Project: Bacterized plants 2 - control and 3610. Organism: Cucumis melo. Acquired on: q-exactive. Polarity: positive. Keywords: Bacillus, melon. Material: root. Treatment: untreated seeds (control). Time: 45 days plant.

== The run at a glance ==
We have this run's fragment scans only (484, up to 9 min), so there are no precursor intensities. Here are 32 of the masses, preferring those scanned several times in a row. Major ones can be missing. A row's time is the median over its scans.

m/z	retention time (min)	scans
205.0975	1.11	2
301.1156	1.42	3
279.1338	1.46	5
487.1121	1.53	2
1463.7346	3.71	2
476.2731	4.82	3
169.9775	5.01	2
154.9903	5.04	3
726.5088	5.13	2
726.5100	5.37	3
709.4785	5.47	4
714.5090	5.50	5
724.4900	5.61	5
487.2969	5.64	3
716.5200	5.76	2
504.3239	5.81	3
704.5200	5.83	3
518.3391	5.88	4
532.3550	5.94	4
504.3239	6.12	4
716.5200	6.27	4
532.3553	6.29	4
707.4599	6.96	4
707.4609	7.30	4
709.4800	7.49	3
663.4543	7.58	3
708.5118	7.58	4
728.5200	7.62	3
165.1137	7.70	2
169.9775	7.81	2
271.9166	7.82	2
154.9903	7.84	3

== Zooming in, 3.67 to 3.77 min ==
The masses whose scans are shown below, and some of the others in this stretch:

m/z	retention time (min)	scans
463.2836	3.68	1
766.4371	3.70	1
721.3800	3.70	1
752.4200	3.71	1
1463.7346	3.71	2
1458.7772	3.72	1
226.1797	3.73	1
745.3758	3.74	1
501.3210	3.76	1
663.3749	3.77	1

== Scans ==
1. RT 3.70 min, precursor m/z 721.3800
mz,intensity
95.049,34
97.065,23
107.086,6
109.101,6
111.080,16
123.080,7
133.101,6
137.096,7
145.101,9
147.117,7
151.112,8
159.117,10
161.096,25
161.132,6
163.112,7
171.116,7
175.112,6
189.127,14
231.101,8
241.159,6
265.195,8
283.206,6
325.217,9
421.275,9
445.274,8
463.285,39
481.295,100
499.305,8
[M+H]+, C38H56O13, CC(=O)OC(C)(C)C=CC(=O)C(C)(O)C1C(O)CC2(C)C3CC=C4C(CC(OC5OC(CO)C(O)C(O)C5O)C(=O)C4(C)C)C3(C)C(=O)CC12C, Cucurbitacin B 2-O-beta-D-glucoside [level 2] Stereochemistry is not determined.
Annotated peaks: 499.305: C30H43O6+; 481.295: C30H41O5+; 463.285: C30H39O4+; 421.275: C28H37O3+; 325.217: C22H29O2+; 283.206: C20H27O+; 265.195: C20H25+; 231.101: C14H15O3+; 189.127: C13H17O+; 175.112: C12H15O+; 171.116: C13H15+; 163.112: C11H15O+; 161.132: C12H17+; 161.096: C11H13O+; 159.117: C12H15+; 151.112: C10H15O+; 147.117: C11H15+; 145.101: C11H13+; 137.096: C9H13O+; 133.101: C10H13+; 123.080: C8H11O+; 111.080: C7H11O+; 109.101: C8H13+; 107.086: C8H11+; 97.065: C6H9O+; 95.049: C6H7O+

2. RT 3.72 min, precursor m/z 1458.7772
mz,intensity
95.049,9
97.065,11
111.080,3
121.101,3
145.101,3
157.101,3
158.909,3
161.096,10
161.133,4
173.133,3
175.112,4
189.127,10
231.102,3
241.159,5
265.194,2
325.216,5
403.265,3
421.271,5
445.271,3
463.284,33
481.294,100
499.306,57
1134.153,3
Comes out with scan 1, and the two masses fit one molecule, C38H56O13, as [M+H]+ there and [2M+NH4]+ here. [2M+NH4]+ of C38H56O13; a weak lead is Cucurbitacin B 2-O-beta-D-glucoside, CC(=O)OC(C)(C)C=CC(=O)C(C)(O)C1C(O)CC2(C)C3CC=C4C(CC(OC5OC(CO)C(O)C(O)C5O)C(=O)C4(C)C)C3(C)C(=O)CC12C or something close to it. This ion alone may not settle the call. (p = 0.67).
Annotated peaks: 499.306: C30H43O6+; 481.294: C30H41O5+; 463.284: C30H39O4+; 325.216: C22H29O2+; 241.159: C17H21O+; 189.127: C13H17O+; 161.096: C11H13O+; 97.065: C6H9O+; 95.049: C6H7O+

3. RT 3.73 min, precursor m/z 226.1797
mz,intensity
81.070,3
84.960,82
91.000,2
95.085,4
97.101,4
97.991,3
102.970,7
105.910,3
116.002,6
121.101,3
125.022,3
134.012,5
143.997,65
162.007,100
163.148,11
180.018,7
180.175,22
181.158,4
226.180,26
Best ion formula, uncertain: C13H24NO2+. Much of the strong signal is not assigned to this ion.

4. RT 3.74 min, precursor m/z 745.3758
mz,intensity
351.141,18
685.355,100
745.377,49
[M+Na]+ of C38H58O13; probably Arvenin II, CC(=O)OC(C)(C)CCC(=O)C(C)(O)C1C(O)CC2(C)C3CC=C4C(CC(OC5OC(CO)C(O)C(O)C5O)C(=O)C4(C)C)C3(C)C(=O)CC12C or a near isomer. (p = 0.74). Likely class: Steroids and steroid derivatives.
Chance of each structure for C38H58O13 [M+Na]+: Arvenin II, CC(=O)OC(C)(C)CCC(=O)C(C)(O)C1C(O)CC2(C)C3CC=C4C(CC(OC5OC(CO)C(O)C(O)C5O)C(=O)C4(C)C)C3(C)C(=O)CC12C 0.47; something else 0.53
Annotated peaks: 745.377: precursor; 685.355: C36H54NaO11+ (loss of C2H4O2); 351.141: C16H24NaO7+

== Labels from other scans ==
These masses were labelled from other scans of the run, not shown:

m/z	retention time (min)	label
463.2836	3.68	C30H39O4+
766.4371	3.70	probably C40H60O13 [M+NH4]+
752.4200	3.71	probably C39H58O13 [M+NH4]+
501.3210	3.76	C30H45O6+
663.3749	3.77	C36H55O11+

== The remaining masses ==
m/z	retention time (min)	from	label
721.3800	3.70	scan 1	putatively Cucurbitacin B 2-O-beta-D-glucoside or an isomer, C38H56O13 [M+H]+
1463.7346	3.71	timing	probably [2M+Na]+ of the molecule that gives 721.3800 (putatively Cucurbitacin B 2-O-beta-D-glucoside or an isomer)
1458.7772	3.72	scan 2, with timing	probably [2M+NH4]+ of the molecule that gives 721.3800 (putatively Cucurbitacin B 2-O-beta-D-glucoside or an isomer)
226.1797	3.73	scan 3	tentatively C13H24NO2+ (the spectrum may be mixed)
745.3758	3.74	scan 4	likely Arvenin II or an isomer, C38H58O13 [M+Na]+

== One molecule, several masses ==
- At 3.70 min, 3 masses probably come from one molecule, putatively Cucurbitacin B 2-O-beta-D-glucoside or an isomer (C38H56O13): 721.3800 [M+H]+, 1463.7346 [2M+Na]+ and 1458.7772 [2M+NH4]+.